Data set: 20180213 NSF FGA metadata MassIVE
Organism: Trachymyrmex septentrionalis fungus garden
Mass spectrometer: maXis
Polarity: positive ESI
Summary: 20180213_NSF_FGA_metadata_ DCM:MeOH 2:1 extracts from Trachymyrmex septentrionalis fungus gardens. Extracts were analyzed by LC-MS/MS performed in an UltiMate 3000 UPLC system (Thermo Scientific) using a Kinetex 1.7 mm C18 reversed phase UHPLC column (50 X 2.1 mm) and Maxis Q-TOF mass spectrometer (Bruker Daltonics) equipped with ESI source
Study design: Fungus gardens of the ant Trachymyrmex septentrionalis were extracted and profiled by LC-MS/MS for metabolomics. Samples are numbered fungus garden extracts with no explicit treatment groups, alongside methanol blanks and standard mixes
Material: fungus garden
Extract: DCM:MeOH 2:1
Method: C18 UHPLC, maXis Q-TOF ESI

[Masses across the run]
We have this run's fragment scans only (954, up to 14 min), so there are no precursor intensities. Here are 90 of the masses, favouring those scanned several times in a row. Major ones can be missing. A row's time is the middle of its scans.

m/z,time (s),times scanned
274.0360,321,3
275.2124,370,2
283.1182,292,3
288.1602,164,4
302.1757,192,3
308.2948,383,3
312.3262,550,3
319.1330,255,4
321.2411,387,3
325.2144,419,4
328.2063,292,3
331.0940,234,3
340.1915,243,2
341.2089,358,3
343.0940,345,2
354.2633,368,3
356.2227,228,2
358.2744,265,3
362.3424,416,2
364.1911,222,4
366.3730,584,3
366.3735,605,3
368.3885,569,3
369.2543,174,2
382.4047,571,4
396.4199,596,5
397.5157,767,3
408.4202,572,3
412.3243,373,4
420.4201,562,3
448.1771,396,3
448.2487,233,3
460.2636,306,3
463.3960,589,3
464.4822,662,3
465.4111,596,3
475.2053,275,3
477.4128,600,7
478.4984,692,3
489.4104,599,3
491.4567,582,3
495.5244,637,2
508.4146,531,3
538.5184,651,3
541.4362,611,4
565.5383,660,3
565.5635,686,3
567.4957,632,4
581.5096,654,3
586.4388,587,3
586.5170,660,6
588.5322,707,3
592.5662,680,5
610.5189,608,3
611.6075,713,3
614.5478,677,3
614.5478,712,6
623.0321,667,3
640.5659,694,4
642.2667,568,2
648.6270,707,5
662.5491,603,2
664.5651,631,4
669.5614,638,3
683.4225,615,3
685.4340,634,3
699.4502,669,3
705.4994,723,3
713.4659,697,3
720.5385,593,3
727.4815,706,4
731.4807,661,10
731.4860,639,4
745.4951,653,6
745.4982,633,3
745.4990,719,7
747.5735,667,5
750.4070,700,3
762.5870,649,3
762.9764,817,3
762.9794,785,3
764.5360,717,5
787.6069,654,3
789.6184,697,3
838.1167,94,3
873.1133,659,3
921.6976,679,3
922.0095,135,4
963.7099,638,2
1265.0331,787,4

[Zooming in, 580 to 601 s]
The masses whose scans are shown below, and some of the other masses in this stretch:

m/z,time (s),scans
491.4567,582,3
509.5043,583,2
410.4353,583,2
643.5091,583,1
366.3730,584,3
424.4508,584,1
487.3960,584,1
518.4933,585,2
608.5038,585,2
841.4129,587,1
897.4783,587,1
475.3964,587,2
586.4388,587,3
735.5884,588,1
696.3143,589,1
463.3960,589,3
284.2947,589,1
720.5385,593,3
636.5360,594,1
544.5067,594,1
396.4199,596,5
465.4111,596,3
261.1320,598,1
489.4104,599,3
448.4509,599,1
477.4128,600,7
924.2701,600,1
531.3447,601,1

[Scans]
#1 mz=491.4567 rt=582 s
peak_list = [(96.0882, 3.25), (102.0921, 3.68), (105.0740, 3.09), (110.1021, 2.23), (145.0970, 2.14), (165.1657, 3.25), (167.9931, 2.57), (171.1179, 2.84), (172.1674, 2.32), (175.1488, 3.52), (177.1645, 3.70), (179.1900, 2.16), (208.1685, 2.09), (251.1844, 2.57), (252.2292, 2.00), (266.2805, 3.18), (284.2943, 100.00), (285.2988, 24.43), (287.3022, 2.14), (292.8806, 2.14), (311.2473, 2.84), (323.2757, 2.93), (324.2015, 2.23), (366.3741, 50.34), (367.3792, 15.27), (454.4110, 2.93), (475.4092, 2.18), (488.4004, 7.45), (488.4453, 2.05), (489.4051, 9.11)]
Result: Ranked ion formulas (unconfirmed): C31H59N2O2+, score 0.35.

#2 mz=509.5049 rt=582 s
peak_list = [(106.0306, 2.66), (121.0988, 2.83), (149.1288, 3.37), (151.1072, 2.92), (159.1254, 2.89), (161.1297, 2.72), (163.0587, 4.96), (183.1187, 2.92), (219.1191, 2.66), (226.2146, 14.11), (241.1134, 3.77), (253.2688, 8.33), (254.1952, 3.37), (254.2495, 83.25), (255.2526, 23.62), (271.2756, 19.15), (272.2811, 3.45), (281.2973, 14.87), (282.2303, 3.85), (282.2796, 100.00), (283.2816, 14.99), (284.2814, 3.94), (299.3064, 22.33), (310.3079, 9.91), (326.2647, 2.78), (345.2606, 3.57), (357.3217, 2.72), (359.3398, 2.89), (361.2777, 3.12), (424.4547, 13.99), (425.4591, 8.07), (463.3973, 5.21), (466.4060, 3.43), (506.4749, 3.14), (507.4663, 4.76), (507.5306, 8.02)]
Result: Likely formula C32H64N2O2 ([M+H]+, ion C32H65N2O2+).
Possible structures for C32H64N2O2 [M+H]+ (probability):
  N-[2-(tetradecanoylamino)ethyl]hexadecanamide, CCCCCCCCCCCCCCCC(=O)NCCNC(=O)CCCCCCCCCCCCC (50%)
  none of these (50%)
Peaks:
  226.2146 C14H28NO+
  254.2495 C16H32NO+
  271.2756 C16H35N2O+
  282.2796 C18H36NO+
  299.3064 C18H39N2O+
  310.3079 C20H40NO+ loss of C12H25NO

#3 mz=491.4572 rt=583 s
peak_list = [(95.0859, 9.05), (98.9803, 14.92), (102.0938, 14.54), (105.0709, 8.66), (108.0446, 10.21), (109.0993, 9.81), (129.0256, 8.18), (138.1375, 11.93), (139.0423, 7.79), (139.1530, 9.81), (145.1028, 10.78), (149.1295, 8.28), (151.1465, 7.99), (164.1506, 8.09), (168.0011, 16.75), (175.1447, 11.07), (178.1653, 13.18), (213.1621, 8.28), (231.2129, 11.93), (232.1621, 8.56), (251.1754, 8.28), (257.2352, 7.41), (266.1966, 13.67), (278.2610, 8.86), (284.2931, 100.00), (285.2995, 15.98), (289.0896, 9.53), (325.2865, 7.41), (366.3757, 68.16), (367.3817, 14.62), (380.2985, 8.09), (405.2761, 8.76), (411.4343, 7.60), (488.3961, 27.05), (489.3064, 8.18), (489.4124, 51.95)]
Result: Fragments with one fitting formula: 105.0709 C8H9+, 95.0859 C7H11+.

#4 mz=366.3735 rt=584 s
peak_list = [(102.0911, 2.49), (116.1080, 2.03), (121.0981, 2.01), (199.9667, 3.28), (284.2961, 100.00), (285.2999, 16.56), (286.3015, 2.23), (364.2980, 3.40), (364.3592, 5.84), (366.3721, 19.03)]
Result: Likely N-cyclohexyloctadecanamide, CCCCCCCCCCCCCCCCCC(=O)NC1CCCCC1 or a close isomer (C24H47NO, [M+H]+).
Peaks:
  284.2961 C18H38NO+ loss of C6H10
  366.3721 precursor

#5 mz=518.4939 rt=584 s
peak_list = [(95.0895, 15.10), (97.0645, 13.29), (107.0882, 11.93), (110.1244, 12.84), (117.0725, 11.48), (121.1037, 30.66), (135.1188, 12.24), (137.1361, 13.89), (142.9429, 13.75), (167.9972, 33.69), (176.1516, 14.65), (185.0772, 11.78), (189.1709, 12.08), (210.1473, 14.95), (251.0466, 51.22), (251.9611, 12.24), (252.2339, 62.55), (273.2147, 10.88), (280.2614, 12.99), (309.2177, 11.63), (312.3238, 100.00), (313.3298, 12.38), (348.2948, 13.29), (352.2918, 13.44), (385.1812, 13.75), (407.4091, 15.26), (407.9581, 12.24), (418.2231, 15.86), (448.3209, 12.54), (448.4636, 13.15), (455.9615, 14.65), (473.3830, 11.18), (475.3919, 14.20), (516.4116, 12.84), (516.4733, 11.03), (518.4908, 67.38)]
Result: Ion formula probably C34H64NO2+. This scan alone may not settle the call. Much of the strong signal is not assigned to this ion.

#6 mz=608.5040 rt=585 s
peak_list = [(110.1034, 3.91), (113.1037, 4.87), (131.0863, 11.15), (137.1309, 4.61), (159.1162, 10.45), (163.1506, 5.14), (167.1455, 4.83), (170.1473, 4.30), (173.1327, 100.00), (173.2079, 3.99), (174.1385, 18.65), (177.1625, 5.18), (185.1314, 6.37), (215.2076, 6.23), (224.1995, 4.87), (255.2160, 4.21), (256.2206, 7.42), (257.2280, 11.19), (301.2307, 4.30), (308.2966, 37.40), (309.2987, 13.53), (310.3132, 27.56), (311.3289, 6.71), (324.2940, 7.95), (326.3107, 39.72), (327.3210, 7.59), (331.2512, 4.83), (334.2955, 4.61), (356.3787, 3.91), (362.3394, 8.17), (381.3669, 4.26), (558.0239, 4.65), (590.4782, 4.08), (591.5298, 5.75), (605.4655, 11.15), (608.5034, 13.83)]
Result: Ion formula probably C40H66NO3+.
Peaks:
  131.0863 C10H11+
  137.1309 C10H17+
  159.1162 C12H15+
  173.1327 C13H17+
  177.1625 C13H21+
  185.1314 C14H17+
  224.1995 C14H26NO+
  257.2280 C19H29+
  308.2966 C20H38NO+
  311.3289 C21H43O+
  362.3394 C24H44NO+
  608.5034 precursor

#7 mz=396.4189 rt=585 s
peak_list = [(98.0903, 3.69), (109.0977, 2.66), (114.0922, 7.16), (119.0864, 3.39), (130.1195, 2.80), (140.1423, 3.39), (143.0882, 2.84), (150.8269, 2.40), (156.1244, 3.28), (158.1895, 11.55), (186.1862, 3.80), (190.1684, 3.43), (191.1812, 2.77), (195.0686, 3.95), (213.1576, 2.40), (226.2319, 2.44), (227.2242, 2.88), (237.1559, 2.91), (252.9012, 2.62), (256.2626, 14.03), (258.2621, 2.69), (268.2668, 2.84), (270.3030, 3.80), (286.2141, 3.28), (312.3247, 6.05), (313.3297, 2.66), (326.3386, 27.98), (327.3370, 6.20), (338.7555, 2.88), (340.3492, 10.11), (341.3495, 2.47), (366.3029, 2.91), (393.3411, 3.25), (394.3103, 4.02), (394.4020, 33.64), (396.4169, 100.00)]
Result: Ion formula probably C26H54NO+.
Possible structures for C26H53NO [M+H]+ (probability):
  N-decylhexadecanamide, CCCCCCCCCCCCCCCC(=O)NCCCCCCCCCC (13%)
  none of these (87%)
Peaks:
  114.0922 C6H12NO+
  140.1423 C9H18N+
  158.1895 C10H24N+
  186.1862 C11H24NO+
  256.2626 C16H34NO+ loss of C10H20
  312.3247 C20H42NO+ loss of C6H12
  326.3386 C21H44NO+ loss of C5H10
  396.4169 precursor

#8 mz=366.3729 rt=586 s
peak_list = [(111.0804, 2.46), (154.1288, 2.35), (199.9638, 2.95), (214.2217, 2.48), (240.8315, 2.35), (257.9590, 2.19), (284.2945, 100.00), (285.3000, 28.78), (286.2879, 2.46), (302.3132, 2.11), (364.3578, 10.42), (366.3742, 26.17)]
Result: Tentatively N-cyclohexyloctadecanamide, CCCCCCCCCCCCCCCCCC(=O)NC1CCCCC1 or a related isomer (C24H47NO, [M+H]+).
Peaks:
  284.2945 C18H38NO+ loss of C6H10
  366.3742 precursor

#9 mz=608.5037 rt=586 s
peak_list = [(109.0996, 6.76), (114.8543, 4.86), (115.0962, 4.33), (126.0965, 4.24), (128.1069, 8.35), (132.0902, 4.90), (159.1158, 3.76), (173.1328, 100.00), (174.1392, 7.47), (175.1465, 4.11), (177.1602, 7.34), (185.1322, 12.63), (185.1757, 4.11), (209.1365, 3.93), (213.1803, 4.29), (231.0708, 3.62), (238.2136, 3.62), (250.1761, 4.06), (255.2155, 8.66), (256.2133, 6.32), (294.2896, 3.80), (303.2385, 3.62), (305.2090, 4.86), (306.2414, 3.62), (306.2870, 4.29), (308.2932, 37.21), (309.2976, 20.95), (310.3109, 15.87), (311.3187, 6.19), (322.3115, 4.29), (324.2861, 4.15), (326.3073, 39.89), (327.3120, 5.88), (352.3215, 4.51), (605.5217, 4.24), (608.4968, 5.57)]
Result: Ion formula probably C40H66NO3+.
Peaks:
  109.0996 C8H13+
  173.1328 C13H17+
  175.1465 C13H19+
  185.1322 C14H17+
  305.2090 C19H29O3+
  308.2932 C20H38NO+
  310.3109 C20H40NO+
  322.3115 C21H40NO+
  326.3073 C20H40NO2+
  352.3215 C22H42NO2+
  608.4968 precursor

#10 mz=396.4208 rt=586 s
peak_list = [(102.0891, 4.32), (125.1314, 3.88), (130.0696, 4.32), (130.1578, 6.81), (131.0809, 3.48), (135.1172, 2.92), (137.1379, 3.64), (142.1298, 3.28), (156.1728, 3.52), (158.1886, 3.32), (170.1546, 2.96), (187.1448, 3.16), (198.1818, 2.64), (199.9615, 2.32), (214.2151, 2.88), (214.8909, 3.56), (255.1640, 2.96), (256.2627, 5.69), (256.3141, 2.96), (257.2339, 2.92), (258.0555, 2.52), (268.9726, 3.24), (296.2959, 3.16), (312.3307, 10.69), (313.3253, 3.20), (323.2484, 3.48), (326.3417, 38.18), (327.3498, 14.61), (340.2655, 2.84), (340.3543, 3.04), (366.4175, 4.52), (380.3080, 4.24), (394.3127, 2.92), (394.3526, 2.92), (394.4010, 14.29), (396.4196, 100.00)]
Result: Likely formula C26H53NO ([M+H]+, ion C26H54NO+).
Possible structures for C26H53NO [M+H]+ (probability):
  N-decylhexadecanamide, CCCCCCCCCCCCCCCC(=O)NCCCCCCCCCC (15%)
  N-hexylicosanamide, CCCCCCCCCCCCCCCCCCCC(=O)NCCCCCC (5%)
  amylamine-C21:0, CCCCCCCCCCCCCCCCCCCCC(=O)NCCCCC (5%)
  none of these (75%)
Peaks:
  125.1314 C9H17+
  130.1578 C8H20N+
  135.1172 C10H15+
  158.1886 C10H24N+
  170.1546 C10H20NO+
  214.2151 C13H28NO+ loss of C13H26
  256.2627 C16H34NO+ loss of C10H20
  296.2959 C19H38NO+ loss of C7H16
  326.3417 C21H44NO+ loss of C5H10
  340.3543 C22H46NO+ loss of C4H8
  396.4196 precursor

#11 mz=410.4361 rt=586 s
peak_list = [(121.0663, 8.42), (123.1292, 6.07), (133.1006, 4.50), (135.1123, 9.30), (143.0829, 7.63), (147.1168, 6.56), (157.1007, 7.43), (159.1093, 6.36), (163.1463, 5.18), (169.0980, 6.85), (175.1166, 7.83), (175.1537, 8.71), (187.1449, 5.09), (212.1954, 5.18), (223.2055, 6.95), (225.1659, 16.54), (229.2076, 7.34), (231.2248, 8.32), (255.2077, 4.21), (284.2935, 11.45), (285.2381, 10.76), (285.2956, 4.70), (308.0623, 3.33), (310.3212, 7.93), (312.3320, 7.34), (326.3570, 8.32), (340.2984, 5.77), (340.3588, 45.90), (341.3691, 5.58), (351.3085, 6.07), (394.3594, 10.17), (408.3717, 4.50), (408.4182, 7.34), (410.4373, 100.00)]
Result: Ion formula probably C27H56NO+.

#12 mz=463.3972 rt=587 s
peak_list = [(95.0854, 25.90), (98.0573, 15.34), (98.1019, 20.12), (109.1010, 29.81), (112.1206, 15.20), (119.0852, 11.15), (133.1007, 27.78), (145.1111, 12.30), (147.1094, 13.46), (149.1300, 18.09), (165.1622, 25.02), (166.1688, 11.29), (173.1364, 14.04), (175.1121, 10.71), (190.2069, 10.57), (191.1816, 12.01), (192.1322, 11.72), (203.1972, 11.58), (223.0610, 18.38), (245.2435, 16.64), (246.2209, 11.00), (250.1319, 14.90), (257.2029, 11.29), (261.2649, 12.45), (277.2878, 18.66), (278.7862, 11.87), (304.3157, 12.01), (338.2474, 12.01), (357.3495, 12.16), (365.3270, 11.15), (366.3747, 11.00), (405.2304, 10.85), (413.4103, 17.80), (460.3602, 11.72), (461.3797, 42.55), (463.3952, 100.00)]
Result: Fragments with one fitting formula: 133.1007 C10H13+, 119.0852 C9H11+, 109.1010 C8H13+, 95.0854 C7H11+.

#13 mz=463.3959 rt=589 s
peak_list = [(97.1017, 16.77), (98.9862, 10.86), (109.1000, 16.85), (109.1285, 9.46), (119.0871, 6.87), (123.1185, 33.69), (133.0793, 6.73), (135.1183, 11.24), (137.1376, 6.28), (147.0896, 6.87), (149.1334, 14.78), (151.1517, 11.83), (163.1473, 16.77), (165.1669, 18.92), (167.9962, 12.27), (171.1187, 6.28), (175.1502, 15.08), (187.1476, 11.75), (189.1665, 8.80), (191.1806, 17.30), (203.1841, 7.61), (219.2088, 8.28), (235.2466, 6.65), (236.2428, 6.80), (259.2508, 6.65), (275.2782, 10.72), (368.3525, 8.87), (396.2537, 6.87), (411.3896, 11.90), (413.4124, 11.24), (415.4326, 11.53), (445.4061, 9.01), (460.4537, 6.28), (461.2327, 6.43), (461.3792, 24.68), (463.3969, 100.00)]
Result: Fragments with one fitting formula: 149.1334 C11H17+, 97.1017 C7H13+.

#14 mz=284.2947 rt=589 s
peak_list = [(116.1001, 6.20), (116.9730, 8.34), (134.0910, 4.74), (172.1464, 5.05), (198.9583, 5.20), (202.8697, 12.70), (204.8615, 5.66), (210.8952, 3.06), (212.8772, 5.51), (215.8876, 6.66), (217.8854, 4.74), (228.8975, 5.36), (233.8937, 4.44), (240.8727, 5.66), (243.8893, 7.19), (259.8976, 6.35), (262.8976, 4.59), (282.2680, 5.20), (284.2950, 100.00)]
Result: Ion formula probably C18H38NO+.

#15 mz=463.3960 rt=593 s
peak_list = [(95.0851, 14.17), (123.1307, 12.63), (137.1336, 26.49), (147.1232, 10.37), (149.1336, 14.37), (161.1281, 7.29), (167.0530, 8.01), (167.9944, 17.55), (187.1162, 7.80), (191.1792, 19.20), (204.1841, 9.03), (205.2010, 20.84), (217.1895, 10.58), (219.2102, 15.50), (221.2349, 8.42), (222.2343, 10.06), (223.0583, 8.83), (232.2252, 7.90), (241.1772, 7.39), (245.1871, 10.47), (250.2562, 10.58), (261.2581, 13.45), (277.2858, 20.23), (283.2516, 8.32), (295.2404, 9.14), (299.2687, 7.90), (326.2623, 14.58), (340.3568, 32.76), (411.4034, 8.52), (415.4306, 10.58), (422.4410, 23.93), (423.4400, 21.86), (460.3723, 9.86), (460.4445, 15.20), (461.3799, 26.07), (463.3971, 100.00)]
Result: Fragments with one fitting formula: 147.1232 C5H15N4O+, 95.0851 C7H11+.

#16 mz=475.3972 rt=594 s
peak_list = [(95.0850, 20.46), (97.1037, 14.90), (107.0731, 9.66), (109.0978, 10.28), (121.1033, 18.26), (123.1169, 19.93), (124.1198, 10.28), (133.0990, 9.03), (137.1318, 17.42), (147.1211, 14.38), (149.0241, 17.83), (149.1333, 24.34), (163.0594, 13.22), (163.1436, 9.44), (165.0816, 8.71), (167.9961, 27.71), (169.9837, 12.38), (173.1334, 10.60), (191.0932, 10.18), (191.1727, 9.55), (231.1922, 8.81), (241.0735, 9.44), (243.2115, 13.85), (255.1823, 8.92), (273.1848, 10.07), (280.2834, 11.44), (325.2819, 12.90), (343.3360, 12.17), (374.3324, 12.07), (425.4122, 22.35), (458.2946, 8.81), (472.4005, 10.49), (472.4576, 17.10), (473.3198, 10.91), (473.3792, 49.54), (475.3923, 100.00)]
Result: Fragments with one fitting formula: 149.1333 C11H17+, 123.1169 C9H15+.

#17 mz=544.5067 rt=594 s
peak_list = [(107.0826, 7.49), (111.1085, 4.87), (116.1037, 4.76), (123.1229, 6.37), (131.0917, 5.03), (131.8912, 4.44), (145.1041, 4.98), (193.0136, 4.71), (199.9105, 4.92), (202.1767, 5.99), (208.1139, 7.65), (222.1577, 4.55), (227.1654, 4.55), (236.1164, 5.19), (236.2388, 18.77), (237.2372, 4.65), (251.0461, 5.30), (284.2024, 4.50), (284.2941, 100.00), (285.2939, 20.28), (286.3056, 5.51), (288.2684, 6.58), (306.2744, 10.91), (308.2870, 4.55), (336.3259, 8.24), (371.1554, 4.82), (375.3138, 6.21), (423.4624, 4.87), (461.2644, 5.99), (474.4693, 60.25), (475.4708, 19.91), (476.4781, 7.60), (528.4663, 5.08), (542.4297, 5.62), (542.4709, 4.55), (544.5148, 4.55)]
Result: Ranked ion formulas (unconfirmed): C36H66NO2+, score 0.72. Assuming C36H66NO2+: assigned ions: 476.4781 C32H62NO+, 474.4693 C32H60NO+, 336.3259 C22H42NO+, 288.2684 C20H34N+, 284.2941 C18H38NO+, 236.2388 C16H30N+.

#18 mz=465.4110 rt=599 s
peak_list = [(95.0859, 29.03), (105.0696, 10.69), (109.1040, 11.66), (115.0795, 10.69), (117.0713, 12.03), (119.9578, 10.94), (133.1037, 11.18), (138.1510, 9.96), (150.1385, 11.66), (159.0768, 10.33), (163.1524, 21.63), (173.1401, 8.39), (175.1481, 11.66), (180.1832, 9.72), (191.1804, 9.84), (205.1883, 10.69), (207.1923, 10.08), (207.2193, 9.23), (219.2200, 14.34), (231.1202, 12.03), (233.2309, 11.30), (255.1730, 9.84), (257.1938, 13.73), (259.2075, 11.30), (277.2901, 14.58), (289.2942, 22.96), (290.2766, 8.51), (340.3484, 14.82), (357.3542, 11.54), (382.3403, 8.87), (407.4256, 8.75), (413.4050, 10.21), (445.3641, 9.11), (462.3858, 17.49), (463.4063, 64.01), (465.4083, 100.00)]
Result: Fragments with one fitting formula: 105.0696 C8H9+, 95.0859 C7H11+.

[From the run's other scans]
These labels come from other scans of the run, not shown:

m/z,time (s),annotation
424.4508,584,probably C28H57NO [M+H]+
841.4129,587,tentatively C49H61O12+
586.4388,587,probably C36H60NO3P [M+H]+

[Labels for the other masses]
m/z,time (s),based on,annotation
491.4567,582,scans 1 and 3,unknown
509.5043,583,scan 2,probably C32H64N2O2 [M+H]+
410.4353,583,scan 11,tentatively C27H56NO+
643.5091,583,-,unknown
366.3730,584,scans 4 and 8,"likely N-cyclohexyloctadecanamide or an isomer, C24H47NO [M+H]+, usually a lab contaminant"
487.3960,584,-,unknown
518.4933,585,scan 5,tentatively C34H64NO2+ (the spectrum may be mixed)
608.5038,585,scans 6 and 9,tentatively C40H66NO3+
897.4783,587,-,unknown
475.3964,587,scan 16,unknown
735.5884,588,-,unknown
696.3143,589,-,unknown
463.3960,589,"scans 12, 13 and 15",unknown
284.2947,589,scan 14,tentatively C18H38NO+
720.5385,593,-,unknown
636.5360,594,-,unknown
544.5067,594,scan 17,unknown
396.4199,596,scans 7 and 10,probably C26H53NO [M+H]+
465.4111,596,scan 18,unknown
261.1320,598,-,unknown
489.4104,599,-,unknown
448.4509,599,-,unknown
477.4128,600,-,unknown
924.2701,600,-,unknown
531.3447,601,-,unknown